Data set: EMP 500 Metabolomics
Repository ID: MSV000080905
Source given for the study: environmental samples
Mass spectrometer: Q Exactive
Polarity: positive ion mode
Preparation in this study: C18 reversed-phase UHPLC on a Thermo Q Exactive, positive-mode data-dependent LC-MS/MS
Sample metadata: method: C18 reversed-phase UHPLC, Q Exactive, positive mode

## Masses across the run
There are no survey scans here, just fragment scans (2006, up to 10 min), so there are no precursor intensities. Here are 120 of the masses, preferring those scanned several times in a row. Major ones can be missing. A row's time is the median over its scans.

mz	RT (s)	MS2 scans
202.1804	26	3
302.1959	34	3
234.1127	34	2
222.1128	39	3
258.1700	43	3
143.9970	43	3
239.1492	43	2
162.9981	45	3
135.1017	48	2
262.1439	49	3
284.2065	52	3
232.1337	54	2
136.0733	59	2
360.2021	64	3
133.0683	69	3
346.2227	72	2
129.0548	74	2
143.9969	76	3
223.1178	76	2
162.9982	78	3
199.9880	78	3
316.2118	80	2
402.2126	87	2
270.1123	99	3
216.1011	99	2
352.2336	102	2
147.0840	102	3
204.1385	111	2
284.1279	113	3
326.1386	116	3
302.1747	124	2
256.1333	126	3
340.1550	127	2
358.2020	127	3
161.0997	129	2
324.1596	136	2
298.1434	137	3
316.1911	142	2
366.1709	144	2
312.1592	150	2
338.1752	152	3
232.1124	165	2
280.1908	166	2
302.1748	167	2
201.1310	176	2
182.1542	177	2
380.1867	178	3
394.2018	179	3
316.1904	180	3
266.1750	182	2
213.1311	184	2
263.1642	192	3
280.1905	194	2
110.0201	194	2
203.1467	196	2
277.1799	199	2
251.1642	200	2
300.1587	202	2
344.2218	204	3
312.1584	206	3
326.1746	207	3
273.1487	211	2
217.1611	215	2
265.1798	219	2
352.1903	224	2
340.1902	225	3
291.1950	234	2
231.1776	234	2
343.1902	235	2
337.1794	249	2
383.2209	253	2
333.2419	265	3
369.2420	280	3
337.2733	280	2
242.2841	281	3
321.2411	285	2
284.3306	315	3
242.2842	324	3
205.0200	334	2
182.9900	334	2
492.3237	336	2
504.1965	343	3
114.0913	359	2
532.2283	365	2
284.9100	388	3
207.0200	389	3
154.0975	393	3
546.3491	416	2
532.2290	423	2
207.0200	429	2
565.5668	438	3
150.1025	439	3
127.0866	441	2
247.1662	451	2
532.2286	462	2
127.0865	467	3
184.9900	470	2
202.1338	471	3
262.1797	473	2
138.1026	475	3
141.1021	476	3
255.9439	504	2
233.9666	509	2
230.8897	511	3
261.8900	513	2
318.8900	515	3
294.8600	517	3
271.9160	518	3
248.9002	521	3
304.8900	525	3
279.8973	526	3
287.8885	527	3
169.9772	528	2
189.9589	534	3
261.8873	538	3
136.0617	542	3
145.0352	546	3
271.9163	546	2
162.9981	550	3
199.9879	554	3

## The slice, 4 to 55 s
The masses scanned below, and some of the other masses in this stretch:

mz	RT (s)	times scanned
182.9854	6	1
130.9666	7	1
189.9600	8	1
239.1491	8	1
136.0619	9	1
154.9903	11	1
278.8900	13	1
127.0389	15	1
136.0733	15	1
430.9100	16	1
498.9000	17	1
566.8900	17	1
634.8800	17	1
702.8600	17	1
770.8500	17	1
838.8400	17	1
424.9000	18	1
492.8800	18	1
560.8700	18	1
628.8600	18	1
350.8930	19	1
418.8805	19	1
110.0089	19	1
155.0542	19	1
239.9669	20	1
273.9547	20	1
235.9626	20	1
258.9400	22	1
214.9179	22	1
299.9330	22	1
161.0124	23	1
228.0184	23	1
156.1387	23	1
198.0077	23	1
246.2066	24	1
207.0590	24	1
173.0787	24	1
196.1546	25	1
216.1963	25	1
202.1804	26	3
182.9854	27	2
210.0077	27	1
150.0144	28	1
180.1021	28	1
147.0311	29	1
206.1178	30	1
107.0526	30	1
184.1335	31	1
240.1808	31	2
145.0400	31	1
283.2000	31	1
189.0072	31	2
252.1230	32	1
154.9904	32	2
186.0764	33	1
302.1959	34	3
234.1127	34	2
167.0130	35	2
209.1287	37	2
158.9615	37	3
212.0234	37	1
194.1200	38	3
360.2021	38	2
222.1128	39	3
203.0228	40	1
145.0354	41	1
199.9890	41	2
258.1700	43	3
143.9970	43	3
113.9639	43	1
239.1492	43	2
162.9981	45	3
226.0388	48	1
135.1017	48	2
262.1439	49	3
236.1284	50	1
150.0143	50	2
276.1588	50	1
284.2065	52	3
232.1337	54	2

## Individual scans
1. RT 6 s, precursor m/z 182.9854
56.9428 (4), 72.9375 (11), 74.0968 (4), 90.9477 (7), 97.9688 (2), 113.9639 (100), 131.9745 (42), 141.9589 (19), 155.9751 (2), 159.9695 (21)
Reads as inorganic or metal-containing ion.

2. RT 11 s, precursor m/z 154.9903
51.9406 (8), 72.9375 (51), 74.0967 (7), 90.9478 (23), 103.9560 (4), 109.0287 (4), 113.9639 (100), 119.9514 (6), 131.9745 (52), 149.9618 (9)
Reads as inorganic or metal-containing ion.

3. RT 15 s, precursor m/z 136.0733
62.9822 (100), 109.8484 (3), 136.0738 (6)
Best ion formula, uncertain: C6H11NNaO+. Another ion of the same compound would help confirm this. Some main peaks are unassigned, so the spectrum may be mixed.

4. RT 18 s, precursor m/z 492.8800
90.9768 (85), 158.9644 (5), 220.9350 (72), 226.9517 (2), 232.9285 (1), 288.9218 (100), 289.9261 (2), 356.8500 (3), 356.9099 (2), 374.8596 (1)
Reads as inorganic or metal-containing ion.

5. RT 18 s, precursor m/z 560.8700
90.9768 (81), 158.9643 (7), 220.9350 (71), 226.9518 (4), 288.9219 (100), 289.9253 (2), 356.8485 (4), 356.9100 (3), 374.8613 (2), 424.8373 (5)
Reads as inorganic or metal-containing ion.

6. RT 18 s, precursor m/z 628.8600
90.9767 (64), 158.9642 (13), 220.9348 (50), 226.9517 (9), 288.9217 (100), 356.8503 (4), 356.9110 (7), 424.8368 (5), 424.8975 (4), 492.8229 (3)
Reads as inorganic or metal-containing ion.

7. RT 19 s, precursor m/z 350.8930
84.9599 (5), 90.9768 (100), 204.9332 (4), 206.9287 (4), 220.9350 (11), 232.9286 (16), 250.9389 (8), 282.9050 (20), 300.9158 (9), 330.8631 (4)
Reads as inorganic or metal-containing ion.

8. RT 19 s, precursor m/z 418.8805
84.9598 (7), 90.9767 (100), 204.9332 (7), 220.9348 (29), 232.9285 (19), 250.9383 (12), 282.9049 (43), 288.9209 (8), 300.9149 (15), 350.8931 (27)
Reads as inorganic or metal-containing ion.

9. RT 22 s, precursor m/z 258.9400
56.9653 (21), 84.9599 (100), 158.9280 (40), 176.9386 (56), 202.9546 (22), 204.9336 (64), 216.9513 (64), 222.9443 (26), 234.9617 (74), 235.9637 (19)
Reads as inorganic or metal-containing ion.

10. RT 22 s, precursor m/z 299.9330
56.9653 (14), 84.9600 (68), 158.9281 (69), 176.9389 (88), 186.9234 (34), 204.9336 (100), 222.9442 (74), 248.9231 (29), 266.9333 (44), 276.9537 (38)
Reads as inorganic or metal-containing ion.

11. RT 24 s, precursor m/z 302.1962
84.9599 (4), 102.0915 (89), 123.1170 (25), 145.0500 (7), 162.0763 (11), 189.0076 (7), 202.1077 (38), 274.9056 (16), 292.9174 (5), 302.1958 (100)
[M+H]+ of C15H27NO5; a weak lead is CC1(C)CC(OC(=O)CCC(=O)O)CC(C)(C)N1CCO or something close to it.
Peak formulas, by exact mass: 102.0915 = C5H12NO+; 123.1170 = C9H15+; 145.0500 = C6H9O4+; 162.0763 = C6H12NO4+; 202.1077 = C9H16NO4+; 302.1958 = precursor

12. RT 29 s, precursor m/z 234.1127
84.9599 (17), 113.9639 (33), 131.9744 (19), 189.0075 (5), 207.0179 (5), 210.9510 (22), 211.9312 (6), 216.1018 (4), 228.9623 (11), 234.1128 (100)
Best ion formula, uncertain: C13H16NO3+. Another ion of the same compound would help confirm this. Some main peaks are unassigned, so the spectrum may be mixed.

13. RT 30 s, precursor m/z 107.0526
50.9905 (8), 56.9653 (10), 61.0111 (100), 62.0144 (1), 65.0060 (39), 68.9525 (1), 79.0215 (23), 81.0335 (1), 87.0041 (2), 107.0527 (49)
Ion C4H11OS+, likely [M+H]+ of C4H10OS; structure open.
Peak formulas, by exact mass: 50.9905 = H3OS+; 61.0111 = C2H5S+; 65.0060 = CH5OS+; 79.0215 = C2H7OS+; 107.0527 = precursor
Candidates for C4H10OS [M+H]+, with the chance of each: 31% Diethyl sulfoxide, CCS(=O)CC; 4% C=[SH](=O)CCC; 65% other

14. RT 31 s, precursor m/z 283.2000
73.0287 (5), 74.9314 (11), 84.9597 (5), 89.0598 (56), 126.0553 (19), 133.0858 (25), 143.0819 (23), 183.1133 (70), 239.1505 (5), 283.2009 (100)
Ion C15H27N2O3+, likely [M+H]+ of C15H26N2O3; structure open.
Peak formulas, by exact mass: 73.0287 = C3H5O2+; 126.0553 = C6H8NO2+; 143.0819 = C6H11N2O2+; 183.1133 = C9H15N2O2+; 283.2009 = precursor
Candidates for C15H26N2O3 [M+H]+, with the chance of each: 14% CC1(C)CC(O)CC(C)(C)N1CCN1C(=O)CCC1=O (in silico); 86% other

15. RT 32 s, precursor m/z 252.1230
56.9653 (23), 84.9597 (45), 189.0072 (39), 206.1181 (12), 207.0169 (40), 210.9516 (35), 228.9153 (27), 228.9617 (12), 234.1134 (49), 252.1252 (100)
Neutral losses: H2O to 234.1134, CH2O2 to 206.1181.

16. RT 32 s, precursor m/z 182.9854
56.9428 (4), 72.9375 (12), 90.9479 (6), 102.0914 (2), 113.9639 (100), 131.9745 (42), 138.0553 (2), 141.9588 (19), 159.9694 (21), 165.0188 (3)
Reads as inorganic or metal-containing ion.

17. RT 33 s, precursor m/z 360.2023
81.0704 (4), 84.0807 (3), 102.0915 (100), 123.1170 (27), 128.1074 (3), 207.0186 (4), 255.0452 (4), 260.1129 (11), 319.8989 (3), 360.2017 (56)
Ion C17H30NO7+, likely [M+H]+ of C17H29NO7; structure open.
Peak formulas, by exact mass: 81.0704 = C6H9+; 102.0915 = C5H12NO+; 123.1170 = C9H15+; 260.1129 = C11H18NO6+; 360.2017 = precursor
Candidates for C17H29NO7 [M+H]+, with the chance of each: 13% CC1(C)CC(OC(=O)CC(CC(=O)O)C(=O)O)CC(C)(C)N1CCO (in silico); 87% other

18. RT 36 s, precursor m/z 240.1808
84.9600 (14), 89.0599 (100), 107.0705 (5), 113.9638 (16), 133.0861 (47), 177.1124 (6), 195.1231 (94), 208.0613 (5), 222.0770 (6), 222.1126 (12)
[M+NH4]+ of C10H22O5, probably 3,6,9,12-Tetraoxatetradecan-1-ol, CCOCCOCCOCCOCCO.
Peak formulas, by exact mass: 89.0599 = C4H9O2+; 107.0705 = C4H11O3+; 177.1124 = C8H17O4+; 195.1231 = C8H19O5+
Candidates for C10H22O5 [M+NH4]+, with the chance of each: 71% 3,6,9,12-Tetraoxatetradecan-1-ol, CCOCCOCCOCCOCCO; 29% other

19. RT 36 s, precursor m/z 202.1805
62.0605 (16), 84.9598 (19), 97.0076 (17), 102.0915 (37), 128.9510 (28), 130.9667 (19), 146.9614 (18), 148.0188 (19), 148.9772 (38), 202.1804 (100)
Best ion formula, uncertain: C11H24NO2+.

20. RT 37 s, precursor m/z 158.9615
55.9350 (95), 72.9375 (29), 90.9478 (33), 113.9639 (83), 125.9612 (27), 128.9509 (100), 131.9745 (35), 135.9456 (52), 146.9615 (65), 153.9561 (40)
Reads as salt cluster ion.

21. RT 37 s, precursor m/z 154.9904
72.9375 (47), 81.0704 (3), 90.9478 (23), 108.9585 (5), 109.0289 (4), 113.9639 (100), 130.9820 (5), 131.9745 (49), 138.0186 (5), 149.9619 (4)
Reads as inorganic or metal-containing ion.

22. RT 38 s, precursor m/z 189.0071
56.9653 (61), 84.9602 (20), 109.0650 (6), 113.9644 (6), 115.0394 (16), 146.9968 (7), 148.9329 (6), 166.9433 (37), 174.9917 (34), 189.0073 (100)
Neutral losses: C2H2O to 146.9968, C5H8O4 to 56.9653.

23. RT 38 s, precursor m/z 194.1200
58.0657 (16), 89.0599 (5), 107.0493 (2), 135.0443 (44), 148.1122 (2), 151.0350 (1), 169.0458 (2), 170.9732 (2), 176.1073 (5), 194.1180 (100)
Ion C11H16NO2+, likely [M+H]+ of C11H15NO2; structure open.
Peak formulas, by exact mass: 58.0657 = C3H8N+; 107.0493 = C7H7O+; 135.0443 = C8H7O2+; 148.1122 = C10H14N+; 176.1073 = C11H14NO+; 194.1180 = precursor
Candidates for C11H15NO2 [M+H]+, with the chance of each: 20% Butyl 4-aminobenzoate, CCCCOC(=O)c1ccc(N)cc1; 4% pentyl pyridine-4-carboxylate, CCCCCOC(=O)c1ccncc1; 76% other

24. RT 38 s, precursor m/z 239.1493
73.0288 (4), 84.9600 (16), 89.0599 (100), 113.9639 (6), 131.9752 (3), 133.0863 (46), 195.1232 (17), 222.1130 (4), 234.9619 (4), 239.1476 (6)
Likely pentaethylene glycol, OCCOCCOCCOCCOCCO or a close isomer (C10H22O6, [M+H]+). Class: Organooxygen compounds.
Peak formulas, by exact mass: 73.0288 = C3H5O2+; 89.0599 = C4H9O2+; 133.0863 = C6H13O3+; 195.1232 = C8H19O5+; 239.1476 = precursor
Candidates for C10H22O6 [M+H]+, with the chance of each: 43% pentaethylene glycol, OCCOCCOCCOCCOCCO; 57% other

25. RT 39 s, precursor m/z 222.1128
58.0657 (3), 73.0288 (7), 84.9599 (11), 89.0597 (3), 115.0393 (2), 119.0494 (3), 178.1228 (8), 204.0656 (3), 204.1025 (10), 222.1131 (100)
Best ion formula, uncertain: C12H16NO3+.
Peak formulas, by exact mass: 58.0657 = C3H8N+; 73.0288 = C3H5O2+; 115.0393 = C5H7O3+; 119.0494 = C8H7O+; 178.1228 = C11H16NO+; 204.1025 = C12H14NO2+; 222.1131 = precursor

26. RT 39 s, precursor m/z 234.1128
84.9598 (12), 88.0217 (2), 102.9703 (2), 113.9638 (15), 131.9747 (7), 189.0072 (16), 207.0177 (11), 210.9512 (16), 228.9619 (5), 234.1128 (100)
Best ion formula, uncertain: C13H16NO3+. The call may need more than this one scan.

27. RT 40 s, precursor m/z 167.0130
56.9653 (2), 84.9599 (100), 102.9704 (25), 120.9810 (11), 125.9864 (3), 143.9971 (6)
Reads as calcium adduct ion (CaC5H7N2O2+).

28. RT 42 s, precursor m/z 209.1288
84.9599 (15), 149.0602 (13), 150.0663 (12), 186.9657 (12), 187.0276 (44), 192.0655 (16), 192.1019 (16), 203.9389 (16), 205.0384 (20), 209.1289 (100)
Best ion formula, uncertain: C11H17N2O2+. A better scan would help confirm this.

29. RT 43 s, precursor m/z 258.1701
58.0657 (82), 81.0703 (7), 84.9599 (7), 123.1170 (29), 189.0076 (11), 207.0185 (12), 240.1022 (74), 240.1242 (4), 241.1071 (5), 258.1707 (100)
Ion C13H24NO4+, likely [M+H]+ of C13H23NO4; structure open.
Peak formulas, by exact mass: 58.0657 = C3H8N+; 81.0703 = C6H9+; 123.1170 = C9H15+; 258.1707 = precursor
Candidates for C13H23NO4 [M+H]+, with the chance of each: 37% 4-oxo-4-(2,2,6,6-tetramethylpiperidin-4-yl)oxybutanoic acid, CC1(C)CC(OC(=O)CCC(=O)O)CC(C)(C)N1; 18% COC(=O)CC(=O)OC1CC(C)(C)NC(C)(C)C1; 45% other

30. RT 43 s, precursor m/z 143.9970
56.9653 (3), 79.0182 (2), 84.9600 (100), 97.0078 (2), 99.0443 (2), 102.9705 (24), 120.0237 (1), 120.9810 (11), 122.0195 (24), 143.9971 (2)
Reads as inorganic or metal-containing ion.

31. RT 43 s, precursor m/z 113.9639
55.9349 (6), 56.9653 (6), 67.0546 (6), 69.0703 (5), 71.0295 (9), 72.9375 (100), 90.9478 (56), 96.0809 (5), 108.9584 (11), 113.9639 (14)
Reads as iron adduct ion (FeC2H4NO+).

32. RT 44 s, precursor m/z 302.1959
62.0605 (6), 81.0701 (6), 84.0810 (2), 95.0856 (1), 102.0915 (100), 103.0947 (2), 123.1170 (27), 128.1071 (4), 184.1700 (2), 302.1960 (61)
[M+H]+ of C15H27NO5; best candidate, uncertain: CC1(C)CC(OC(=O)CCC(=O)O)CC(C)(C)N1CCO.
Peak formulas, by exact mass: 62.0605 = C2H8NO+; 81.0701 = C6H9+; 102.0915 = C5H12NO+; 123.1170 = C9H15+; 302.1960 = precursor
Candidates for C15H27NO5 [M+H]+, with the chance of each: 66% CC1(C)CC(OC(=O)CCC(=O)O)CC(C)(C)N1CCO; 5% CC1(C)CC(O)CC(C)(C)N1CCOC(=O)CCC(=O)O; 4% CCON1C(C)(C)CC(OC(=O)CCC(=O)O)CC1(C)C; 3% CC(O)N1C(C)(C)CC(OC(=O)CCC(=O)O)CC1(C)C; 22% other

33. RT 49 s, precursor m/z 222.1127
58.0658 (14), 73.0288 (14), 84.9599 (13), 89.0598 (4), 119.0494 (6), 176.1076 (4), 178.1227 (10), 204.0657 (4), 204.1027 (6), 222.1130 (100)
Ion formula C12H16NO3+; adduct and structure open.
Peak formulas, by exact mass: 58.0658 = C3H8N+; 73.0288 = C3H5O2+; 119.0494 = C8H7O+; 176.1076 = C11H14NO+; 178.1227 = C11H16NO+; 204.1027 = C12H14NO2+; 222.1130 = precursor

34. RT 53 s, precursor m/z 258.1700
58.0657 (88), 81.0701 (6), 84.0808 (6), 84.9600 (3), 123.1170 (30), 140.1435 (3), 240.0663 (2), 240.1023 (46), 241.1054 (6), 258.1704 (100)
Ion C13H24NO4+, likely [M+H]+ of C13H23NO4; structure open.
Peak formulas, by exact mass: 58.0657 = C3H8N+; 81.0701 = C6H9+; 84.0808 = C5H10N+; 123.1170 = C9H15+; 258.1704 = precursor
Candidates for C13H23NO4 [M+H]+, with the chance of each: 39% 4-oxo-4-(2,2,6,6-tetramethylpiperidin-4-yl)oxybutanoic acid, CC1(C)CC(OC(=O)CCC(=O)O)CC(C)(C)N1; 7% COC(=O)CC(=O)OC1CC(C)(C)NC(C)(C)C1; 54% other

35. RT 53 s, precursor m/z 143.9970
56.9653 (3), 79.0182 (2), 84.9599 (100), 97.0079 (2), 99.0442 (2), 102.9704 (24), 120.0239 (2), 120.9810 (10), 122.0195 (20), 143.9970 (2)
Reads as inorganic or metal-containing ion.

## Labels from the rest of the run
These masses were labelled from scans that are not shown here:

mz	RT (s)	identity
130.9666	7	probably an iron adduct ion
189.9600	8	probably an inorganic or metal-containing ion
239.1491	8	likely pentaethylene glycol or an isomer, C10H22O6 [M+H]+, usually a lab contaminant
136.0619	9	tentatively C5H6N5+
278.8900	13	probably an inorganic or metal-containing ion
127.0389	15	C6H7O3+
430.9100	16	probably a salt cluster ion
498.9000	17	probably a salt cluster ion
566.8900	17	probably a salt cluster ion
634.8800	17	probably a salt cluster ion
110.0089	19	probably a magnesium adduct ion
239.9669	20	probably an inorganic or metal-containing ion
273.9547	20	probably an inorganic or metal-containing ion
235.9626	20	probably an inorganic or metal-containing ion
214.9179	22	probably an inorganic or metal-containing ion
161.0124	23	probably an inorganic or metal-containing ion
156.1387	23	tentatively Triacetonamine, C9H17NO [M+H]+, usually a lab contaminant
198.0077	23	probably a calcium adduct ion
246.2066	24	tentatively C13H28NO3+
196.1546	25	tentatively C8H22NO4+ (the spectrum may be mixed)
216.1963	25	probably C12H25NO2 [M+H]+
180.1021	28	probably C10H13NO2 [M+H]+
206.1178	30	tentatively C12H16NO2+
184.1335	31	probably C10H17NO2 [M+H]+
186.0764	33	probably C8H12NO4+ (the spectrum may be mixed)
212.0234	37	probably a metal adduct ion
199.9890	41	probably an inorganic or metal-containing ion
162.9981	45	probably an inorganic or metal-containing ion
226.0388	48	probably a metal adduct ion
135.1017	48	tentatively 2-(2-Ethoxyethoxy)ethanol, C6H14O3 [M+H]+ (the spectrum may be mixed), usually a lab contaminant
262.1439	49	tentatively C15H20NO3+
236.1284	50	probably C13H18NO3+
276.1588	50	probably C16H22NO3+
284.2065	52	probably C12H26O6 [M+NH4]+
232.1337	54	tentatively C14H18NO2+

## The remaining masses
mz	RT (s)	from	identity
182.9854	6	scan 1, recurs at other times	probably an inorganic or metal-containing ion (perhaps background, or a peak's tail)
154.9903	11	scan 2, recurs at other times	probably an inorganic or metal-containing ion (perhaps background, or a peak's tail)
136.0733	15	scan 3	tentatively C6H11NNaO+ (the spectrum may be mixed)
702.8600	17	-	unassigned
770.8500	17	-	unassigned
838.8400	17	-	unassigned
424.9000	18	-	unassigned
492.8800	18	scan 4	probably an inorganic or metal-containing ion
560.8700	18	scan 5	probably an inorganic or metal-containing ion
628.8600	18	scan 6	probably an inorganic or metal-containing ion
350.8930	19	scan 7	probably an inorganic or metal-containing ion
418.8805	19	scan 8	probably an inorganic or metal-containing ion
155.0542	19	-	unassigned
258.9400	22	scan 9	probably an inorganic or metal-containing ion
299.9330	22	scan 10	probably an inorganic or metal-containing ion
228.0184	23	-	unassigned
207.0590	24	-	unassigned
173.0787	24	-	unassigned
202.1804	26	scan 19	tentatively C11H24NO2+
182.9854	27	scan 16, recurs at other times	probably an inorganic or metal-containing ion (perhaps background, or a peak's tail)
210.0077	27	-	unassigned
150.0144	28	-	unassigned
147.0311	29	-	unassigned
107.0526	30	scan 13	probably C4H10OS [M+H]+
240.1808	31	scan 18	likely 3,6,9,12-Tetraoxatetradecan-1-ol, C10H22O5 [M+NH4]+, usually a lab contaminant
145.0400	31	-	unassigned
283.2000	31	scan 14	probably C15H26N2O3 [M+H]+
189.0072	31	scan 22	unassigned
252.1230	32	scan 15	unassigned
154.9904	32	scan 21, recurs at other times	probably an inorganic or metal-containing ion (perhaps background, or a peak's tail)
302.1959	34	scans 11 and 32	tentatively CC1(C)CC(OC(=O)CCC(=O)O)CC(C)(C)N1CCO or an isomer, C15H27NO5 [M+H]+, usually a lab contaminant
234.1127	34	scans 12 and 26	tentatively C13H16NO3+ (the spectrum may be mixed)
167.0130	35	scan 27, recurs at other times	probably a calcium adduct ion (perhaps background, or a peak's tail)
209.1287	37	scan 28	tentatively C11H17N2O2+
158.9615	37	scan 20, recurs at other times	probably a salt cluster ion (perhaps background, or a peak's tail)
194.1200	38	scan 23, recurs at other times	probably C11H15NO2 [M+H]+ (perhaps background, or a peak's tail)
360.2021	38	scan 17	probably C17H29NO7 [M+H]+
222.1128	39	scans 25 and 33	tentatively C12H16NO3+
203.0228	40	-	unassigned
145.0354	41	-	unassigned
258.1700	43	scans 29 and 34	probably C13H23NO4 [M+H]+
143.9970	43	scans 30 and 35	probably an inorganic or metal-containing ion
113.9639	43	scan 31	probably an iron adduct ion
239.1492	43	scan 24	likely pentaethylene glycol or an isomer, C10H22O6 [M+H]+, usually a lab contaminant
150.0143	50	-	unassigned